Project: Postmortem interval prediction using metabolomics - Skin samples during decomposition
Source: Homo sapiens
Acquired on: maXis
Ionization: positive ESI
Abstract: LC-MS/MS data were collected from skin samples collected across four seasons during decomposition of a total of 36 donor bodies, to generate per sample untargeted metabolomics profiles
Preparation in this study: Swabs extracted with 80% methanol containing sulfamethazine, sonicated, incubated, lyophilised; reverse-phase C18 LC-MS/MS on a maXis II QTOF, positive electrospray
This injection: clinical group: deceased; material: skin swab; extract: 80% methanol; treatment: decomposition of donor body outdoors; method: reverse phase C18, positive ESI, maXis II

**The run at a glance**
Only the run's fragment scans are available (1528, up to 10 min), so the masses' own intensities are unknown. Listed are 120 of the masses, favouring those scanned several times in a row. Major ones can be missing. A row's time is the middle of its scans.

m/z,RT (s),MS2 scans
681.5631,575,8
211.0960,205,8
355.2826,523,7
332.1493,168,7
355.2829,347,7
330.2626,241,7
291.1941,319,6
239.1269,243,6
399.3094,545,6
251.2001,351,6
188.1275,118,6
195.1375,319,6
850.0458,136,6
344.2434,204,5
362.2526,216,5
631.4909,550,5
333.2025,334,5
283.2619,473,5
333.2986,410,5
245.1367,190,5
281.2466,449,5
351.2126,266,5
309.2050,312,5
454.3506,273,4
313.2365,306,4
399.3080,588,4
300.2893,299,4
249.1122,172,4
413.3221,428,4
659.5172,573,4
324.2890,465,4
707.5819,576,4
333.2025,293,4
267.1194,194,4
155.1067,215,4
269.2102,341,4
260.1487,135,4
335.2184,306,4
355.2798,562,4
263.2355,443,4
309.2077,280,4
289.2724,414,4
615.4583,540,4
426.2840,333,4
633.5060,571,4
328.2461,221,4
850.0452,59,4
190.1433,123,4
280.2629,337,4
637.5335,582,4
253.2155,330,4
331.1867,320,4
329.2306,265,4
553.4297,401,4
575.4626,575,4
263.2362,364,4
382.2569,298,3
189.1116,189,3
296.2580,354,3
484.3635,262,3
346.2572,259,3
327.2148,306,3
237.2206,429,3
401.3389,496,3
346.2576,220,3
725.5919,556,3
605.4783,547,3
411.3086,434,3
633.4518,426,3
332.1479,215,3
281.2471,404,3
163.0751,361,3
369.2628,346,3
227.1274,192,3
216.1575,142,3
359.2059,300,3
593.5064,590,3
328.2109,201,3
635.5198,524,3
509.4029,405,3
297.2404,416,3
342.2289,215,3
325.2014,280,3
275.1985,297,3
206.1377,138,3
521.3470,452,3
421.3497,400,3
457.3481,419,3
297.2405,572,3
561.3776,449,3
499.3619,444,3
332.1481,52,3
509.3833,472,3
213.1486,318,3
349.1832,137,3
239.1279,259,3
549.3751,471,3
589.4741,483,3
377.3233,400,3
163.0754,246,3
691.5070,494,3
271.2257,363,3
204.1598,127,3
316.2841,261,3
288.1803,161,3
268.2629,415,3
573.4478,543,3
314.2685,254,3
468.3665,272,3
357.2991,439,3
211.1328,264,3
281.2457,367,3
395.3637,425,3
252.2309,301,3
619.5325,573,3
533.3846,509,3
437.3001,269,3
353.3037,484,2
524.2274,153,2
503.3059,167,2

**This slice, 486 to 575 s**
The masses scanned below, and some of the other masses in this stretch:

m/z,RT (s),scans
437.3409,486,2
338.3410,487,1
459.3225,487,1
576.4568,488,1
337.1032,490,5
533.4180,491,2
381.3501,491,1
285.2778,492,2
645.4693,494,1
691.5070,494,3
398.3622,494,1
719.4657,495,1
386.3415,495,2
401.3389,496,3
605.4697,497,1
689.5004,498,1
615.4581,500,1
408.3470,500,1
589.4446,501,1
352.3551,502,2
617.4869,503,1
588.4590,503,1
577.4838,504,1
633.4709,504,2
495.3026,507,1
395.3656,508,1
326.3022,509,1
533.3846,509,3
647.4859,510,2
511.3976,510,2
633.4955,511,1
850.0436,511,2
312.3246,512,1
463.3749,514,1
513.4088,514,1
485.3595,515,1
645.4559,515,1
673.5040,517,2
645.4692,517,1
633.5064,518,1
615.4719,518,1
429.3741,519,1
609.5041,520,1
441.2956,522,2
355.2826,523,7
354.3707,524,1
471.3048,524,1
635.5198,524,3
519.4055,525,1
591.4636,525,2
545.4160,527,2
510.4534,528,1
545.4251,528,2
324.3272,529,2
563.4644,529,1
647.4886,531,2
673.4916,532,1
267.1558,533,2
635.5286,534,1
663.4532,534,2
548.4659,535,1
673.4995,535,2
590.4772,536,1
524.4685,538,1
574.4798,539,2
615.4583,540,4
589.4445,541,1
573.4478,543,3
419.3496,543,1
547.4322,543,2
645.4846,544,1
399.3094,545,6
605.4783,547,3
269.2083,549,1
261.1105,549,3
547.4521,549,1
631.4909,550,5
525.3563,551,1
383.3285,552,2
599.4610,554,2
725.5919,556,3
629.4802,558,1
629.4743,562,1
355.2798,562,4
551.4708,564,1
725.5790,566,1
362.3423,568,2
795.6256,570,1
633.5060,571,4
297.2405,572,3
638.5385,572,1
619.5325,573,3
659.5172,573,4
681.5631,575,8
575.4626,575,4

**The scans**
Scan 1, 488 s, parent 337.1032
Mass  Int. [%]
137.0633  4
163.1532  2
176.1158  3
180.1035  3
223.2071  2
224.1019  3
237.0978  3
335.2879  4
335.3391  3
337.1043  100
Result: Ion formula probably C18H18NaO5+. This ion alone may not settle the call.

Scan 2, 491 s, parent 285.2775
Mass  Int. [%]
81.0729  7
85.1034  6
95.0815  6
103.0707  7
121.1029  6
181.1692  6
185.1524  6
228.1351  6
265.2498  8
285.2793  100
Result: Ion formula probably C18H37O2+. A better scan would help confirm this.

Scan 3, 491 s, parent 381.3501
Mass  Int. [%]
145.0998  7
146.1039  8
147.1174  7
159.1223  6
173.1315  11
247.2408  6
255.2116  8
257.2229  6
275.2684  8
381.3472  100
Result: Ion formula probably C28H45+.

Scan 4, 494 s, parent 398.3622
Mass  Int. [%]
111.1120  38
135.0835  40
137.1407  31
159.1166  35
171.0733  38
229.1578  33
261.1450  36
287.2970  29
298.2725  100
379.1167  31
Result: Ion formula probably C24H48NO3+. Some main peaks are unassigned, so the spectrum may be mixed.

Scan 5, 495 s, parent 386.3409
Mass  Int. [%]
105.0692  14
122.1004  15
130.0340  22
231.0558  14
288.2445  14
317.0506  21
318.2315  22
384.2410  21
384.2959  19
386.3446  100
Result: The ion is C26H44NO+. A better scan would help confirm this.

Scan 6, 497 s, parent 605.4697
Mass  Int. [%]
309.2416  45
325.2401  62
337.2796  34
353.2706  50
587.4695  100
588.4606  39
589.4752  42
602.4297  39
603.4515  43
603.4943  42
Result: Ion formula probably C32H65N2O8+. This ion alone may not settle the call.

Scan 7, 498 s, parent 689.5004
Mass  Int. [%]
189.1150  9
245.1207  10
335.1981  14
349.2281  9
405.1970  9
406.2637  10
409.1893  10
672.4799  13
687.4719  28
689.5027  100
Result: Losses from the precursor: NH3 to 672.4799.

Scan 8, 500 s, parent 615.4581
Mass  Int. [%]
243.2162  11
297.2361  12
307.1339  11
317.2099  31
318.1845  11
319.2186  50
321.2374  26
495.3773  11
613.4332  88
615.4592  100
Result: Ion formula probably C36H64NaO6+. This ion alone may not settle the call.

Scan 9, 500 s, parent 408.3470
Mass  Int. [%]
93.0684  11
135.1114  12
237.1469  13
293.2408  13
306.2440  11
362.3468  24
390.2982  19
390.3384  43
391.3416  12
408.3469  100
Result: Ion formula probably C25H46NO3+.

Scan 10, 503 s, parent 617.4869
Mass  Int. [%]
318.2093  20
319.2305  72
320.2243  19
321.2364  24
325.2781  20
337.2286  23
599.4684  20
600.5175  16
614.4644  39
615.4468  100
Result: No annotation.

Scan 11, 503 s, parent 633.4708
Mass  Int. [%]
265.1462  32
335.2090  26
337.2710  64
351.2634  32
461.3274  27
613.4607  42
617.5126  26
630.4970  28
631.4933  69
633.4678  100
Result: Not annotated.

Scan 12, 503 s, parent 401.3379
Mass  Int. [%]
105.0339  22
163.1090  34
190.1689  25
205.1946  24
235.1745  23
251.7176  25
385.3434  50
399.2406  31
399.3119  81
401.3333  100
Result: No confident match or formula.

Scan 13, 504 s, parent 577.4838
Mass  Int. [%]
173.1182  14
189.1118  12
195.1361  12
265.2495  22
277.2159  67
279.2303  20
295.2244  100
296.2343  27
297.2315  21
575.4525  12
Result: The ion is C36H65O5+. Estimated probability 0.98.
Peaks:
- 173.1182 C9H17O3+
- 189.1118 C9H17O4+
- 195.1361 C12H19O2+
- 277.2159 C18H29O2+
- 279.2303 C18H31O2+
- 295.2244 C18H31O3+

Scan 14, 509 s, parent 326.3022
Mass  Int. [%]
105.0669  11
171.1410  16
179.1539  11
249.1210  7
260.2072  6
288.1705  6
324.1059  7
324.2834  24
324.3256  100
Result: Ion formula probably C20H40NO2+. A better scan would help confirm this.

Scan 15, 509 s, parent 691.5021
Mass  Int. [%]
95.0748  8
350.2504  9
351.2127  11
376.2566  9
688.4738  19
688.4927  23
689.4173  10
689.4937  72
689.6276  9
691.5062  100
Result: No confident match or formula.

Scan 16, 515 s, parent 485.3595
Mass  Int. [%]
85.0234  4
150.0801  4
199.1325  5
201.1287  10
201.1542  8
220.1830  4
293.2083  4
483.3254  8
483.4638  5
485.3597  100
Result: Ion formula probably C26H54KO5+. This ion alone may not settle the call.

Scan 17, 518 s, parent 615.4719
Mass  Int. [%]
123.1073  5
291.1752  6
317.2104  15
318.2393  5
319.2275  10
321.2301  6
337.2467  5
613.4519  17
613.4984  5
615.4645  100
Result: Formula candidates: C37H63N2O5+, score 0.15.

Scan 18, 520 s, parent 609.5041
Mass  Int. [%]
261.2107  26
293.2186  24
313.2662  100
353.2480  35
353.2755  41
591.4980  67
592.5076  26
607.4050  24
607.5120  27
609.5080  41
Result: Ion formula probably C37H69O6+. A better scan would help confirm this. Some main peaks are unassigned, so the spectrum may be mixed.

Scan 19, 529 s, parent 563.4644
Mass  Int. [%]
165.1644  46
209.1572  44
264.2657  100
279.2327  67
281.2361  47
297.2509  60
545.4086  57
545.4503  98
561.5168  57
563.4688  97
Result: Ion formula probably C35H63O5+. This ion alone may not settle the call. Some main peaks are unassigned, so the spectrum may be mixed.

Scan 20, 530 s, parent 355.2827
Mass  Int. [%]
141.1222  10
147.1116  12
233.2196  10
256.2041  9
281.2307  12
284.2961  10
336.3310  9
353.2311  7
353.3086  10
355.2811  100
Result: Ion formula probably C21H39O4+. A better scan would help confirm this.

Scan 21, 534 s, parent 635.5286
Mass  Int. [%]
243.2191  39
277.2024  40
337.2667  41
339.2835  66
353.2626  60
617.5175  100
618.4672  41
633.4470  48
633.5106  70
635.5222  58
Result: Ion formula probably C39H71O6+. A better scan would help confirm this. Some main peaks are unassigned, so the spectrum may be mixed.

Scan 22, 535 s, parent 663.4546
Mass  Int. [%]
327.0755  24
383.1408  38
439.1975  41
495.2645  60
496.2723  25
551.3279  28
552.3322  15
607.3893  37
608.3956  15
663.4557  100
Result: Likely Tris(2,4-di-tert-butylphenyl)phosphate, CC(C)(C)c1ccc(OP(=O)(Oc2ccc(C(C)(C)C)cc2C(C)(C)C)Oc2ccc(C(C)(C)C)cc2C(C)(C)C)c(C(C)(C)C)c1 (C42H63O4P, [M+H]+). Estimated probability 0.82. Likely class: Organic phosphoric acids and derivatives.
Chance of each structure for C42H63O4P [M+H]+:
- Tris(2,4-di-tert-butylphenyl)phosphate, CC(C)(C)c1ccc(OP(=O)(Oc2ccc(C(C)(C)C)cc2C(C)(C)C)Oc2ccc(C(C)(C)C)cc2C(C)(C)C)c(C(C)(C)C)c1, p=0.82
- none of these, p=0.18
Peaks:
- 327.0755 C18H16O4P+
- 383.1408 C22H24O4P+
- 495.2645 C30H40O4P+
- 551.3279 C34H48O4P+
- 607.3893 C38H56O4P+
- 663.4557 C42H64O4P+ precursor

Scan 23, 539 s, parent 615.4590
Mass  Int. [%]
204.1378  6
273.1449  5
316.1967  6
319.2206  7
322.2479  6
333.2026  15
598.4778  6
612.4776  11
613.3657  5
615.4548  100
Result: Unassigned.

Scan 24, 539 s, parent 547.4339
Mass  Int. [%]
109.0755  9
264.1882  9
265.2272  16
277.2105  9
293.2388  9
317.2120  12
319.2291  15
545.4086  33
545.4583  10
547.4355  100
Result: Ion formula probably C32H60NaO5+. This ion alone may not settle the call.

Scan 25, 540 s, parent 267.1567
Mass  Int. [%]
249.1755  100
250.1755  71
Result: Ion formula probably C15H23O4+. A better scan would help confirm this.

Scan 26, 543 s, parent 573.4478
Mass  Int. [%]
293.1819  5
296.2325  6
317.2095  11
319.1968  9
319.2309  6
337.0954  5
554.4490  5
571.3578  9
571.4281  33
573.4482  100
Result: Ion formula probably C34H62NaO5+. This ion alone may not settle the call.

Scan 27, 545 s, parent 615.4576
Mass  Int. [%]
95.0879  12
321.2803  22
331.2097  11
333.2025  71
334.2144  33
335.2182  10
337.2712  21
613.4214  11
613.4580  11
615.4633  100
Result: Ion formula probably C36H64NaO6+. Estimated probability 0.58.
Peaks:
- 321.2803 C21H37O2+
- 333.2025 C18H30NaO4+

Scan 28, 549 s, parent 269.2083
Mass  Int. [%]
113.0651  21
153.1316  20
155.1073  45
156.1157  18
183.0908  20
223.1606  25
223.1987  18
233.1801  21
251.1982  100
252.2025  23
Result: Ion formula probably C16H29O3+. A better scan would help confirm this.

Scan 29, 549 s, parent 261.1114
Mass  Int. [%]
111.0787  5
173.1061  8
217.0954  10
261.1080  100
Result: The ion is C13H18NaO4+. This ion alone may not settle the call.

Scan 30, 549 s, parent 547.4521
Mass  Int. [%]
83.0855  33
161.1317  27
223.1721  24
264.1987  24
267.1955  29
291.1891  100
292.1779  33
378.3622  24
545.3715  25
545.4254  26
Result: By mass alone: 83.0855 C6H11+.

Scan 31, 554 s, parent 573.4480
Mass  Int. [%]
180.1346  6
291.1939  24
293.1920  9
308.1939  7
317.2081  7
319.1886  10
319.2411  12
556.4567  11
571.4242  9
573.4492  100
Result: Ion formula probably C34H62NaO5+. This ion alone may not settle the call.

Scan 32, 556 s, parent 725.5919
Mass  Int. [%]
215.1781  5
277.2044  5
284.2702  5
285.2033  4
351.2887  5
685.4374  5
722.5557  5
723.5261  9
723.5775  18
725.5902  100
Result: Unknown.

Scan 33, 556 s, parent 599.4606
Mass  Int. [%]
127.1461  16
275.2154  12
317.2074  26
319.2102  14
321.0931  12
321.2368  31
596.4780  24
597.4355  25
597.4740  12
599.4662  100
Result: Ion formula probably C38H63O5+. A better scan would help confirm this. Some main peaks are unassigned, so the spectrum may be mixed.

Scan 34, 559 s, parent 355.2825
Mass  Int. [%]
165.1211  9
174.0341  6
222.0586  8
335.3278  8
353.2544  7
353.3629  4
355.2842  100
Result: Ion formula probably C21H39O4+. A better scan would help confirm this.

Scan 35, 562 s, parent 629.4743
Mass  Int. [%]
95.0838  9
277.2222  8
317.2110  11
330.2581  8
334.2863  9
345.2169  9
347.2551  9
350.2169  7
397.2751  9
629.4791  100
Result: Ion formula probably C37H66NaO6+. This ion alone may not settle the call.

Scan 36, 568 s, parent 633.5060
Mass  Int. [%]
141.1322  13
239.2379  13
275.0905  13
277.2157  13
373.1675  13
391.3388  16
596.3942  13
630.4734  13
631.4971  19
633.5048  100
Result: Ion formula probably C34H69N2O8+. A better scan would help confirm this. Estimated probability 0.72.
Chance of each structure for C34H68N2O8 [M+H]+:
- rhizochalin, CC(N)C(O)CCCCCCCC(=O)CCCCCCCCCCCCCCC(OC1OC(CO)C(O)C(O)C1O)C(C)N, p=0.30
- CC(N)C(O)CCCCCCCCCCCCCCC(=O)CCCCCCCC(OC1OC(CO)C(O)C(O)C1O)C(C)N, p=0.03
- none of these, p=0.67
Peaks:
- 239.2379 C16H31O+
- 277.2157 C18H29O2+
- 391.3388 C22H47O5+
- 633.5048 C34H69N2O8+ precursor

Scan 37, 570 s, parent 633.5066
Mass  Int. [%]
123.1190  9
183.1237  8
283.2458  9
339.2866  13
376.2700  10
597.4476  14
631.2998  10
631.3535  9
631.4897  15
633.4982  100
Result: Ion formula probably C34H69N2O8+. A better scan would help confirm this.

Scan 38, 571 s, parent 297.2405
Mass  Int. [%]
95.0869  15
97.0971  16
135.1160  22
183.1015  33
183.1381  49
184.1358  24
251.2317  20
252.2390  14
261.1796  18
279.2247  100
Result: The ion is C18H33O3+. A better scan would help confirm this. Some main peaks are unassigned, so the spectrum may be mixed.

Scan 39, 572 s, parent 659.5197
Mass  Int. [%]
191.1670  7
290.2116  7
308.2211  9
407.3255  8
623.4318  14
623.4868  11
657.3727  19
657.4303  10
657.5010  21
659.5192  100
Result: Ion formula probably C39H72NaO6+. A better scan would help confirm this.

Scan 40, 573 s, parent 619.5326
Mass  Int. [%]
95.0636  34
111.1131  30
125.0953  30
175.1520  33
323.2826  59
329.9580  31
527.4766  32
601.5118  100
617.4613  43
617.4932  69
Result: Ion formula probably C39H71O5+. A better scan would help confirm this. Some main peaks are unassigned, so the spectrum may be mixed.

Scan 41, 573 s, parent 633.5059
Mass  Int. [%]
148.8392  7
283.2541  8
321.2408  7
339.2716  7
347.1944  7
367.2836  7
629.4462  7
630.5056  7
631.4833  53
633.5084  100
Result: Ion formula probably C34H69N2O8+. A better scan would help confirm this.

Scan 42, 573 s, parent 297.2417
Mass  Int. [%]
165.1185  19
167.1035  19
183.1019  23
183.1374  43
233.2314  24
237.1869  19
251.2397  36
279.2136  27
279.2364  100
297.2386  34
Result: Ion formula probably C18H33O3+. Some main peaks are unassigned, so the spectrum may be mixed.

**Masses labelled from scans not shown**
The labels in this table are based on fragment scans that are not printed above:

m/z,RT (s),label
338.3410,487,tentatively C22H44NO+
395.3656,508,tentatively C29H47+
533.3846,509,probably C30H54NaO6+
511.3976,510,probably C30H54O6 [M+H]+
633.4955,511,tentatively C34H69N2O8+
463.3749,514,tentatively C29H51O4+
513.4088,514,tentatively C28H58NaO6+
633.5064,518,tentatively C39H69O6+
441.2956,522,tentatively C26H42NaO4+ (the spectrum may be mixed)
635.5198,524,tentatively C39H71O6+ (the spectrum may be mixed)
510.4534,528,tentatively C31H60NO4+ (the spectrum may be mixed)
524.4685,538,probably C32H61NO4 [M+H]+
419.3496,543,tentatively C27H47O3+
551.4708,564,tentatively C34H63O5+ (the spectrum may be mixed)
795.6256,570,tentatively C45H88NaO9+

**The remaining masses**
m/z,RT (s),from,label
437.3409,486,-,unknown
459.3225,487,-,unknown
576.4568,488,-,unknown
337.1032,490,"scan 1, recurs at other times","tentatively C18H18NaO5+ (perhaps background, or a peak's tail)"
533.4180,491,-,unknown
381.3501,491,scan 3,tentatively C28H45+
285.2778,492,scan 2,tentatively C18H37O2+
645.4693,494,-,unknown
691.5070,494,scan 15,unknown
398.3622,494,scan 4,tentatively C24H48NO3+ (the spectrum may be mixed)
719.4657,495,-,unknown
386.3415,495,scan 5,probably C26H44NO+
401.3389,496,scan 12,unknown
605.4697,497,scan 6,tentatively C32H65N2O8+
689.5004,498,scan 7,unknown
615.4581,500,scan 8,tentatively C36H64NaO6+
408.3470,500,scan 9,tentatively C25H46NO3+
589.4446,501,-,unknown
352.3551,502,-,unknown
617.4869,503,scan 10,unknown
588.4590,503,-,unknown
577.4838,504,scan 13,C36H65O5+
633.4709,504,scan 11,unknown
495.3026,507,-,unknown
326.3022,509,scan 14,tentatively C20H40NO2+
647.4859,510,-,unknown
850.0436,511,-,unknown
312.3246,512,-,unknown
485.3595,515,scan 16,tentatively C26H54KO5+
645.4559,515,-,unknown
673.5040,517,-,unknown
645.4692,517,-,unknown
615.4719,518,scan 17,unknown
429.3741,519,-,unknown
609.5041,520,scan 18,tentatively C37H69O6+ (the spectrum may be mixed)
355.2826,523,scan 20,tentatively C21H39O4+
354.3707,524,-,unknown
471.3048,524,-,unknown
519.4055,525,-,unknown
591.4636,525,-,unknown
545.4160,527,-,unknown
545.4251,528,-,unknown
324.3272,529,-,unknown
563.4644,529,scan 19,tentatively C35H63O5+ (the spectrum may be mixed)
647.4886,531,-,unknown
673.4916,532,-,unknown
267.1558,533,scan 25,tentatively C15H23O4+
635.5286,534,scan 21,tentatively C39H71O6+ (the spectrum may be mixed)
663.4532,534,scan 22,"likely Tris(2,4-di-tert-butylphenyl)phosphate, C42H63O4P [M+H]+, usually a lab contaminant"
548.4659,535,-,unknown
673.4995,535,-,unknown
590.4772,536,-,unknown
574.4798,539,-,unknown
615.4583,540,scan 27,tentatively C36H64NaO6+
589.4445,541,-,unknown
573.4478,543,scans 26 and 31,tentatively C34H62NaO5+
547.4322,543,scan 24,tentatively C32H60NaO5+
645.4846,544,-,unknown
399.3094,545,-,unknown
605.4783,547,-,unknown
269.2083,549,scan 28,tentatively C16H29O3+
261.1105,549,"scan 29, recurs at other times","probably C13H18NaO4+ (perhaps background, or a peak's tail)"
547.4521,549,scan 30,unknown
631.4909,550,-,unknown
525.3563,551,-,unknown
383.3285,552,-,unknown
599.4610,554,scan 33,tentatively C38H63O5+ (the spectrum may be mixed)
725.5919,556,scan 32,unknown
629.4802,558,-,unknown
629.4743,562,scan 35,tentatively C37H66NaO6+
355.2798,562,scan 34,tentatively C21H39O4+
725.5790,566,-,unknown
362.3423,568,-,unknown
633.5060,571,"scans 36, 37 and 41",tentatively C34H69N2O8+
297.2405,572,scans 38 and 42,probably C18H33O3+ (the spectrum may be mixed)
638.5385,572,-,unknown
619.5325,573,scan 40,tentatively C39H71O5+ (the spectrum may be mixed)
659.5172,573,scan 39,tentatively C39H72NaO6+
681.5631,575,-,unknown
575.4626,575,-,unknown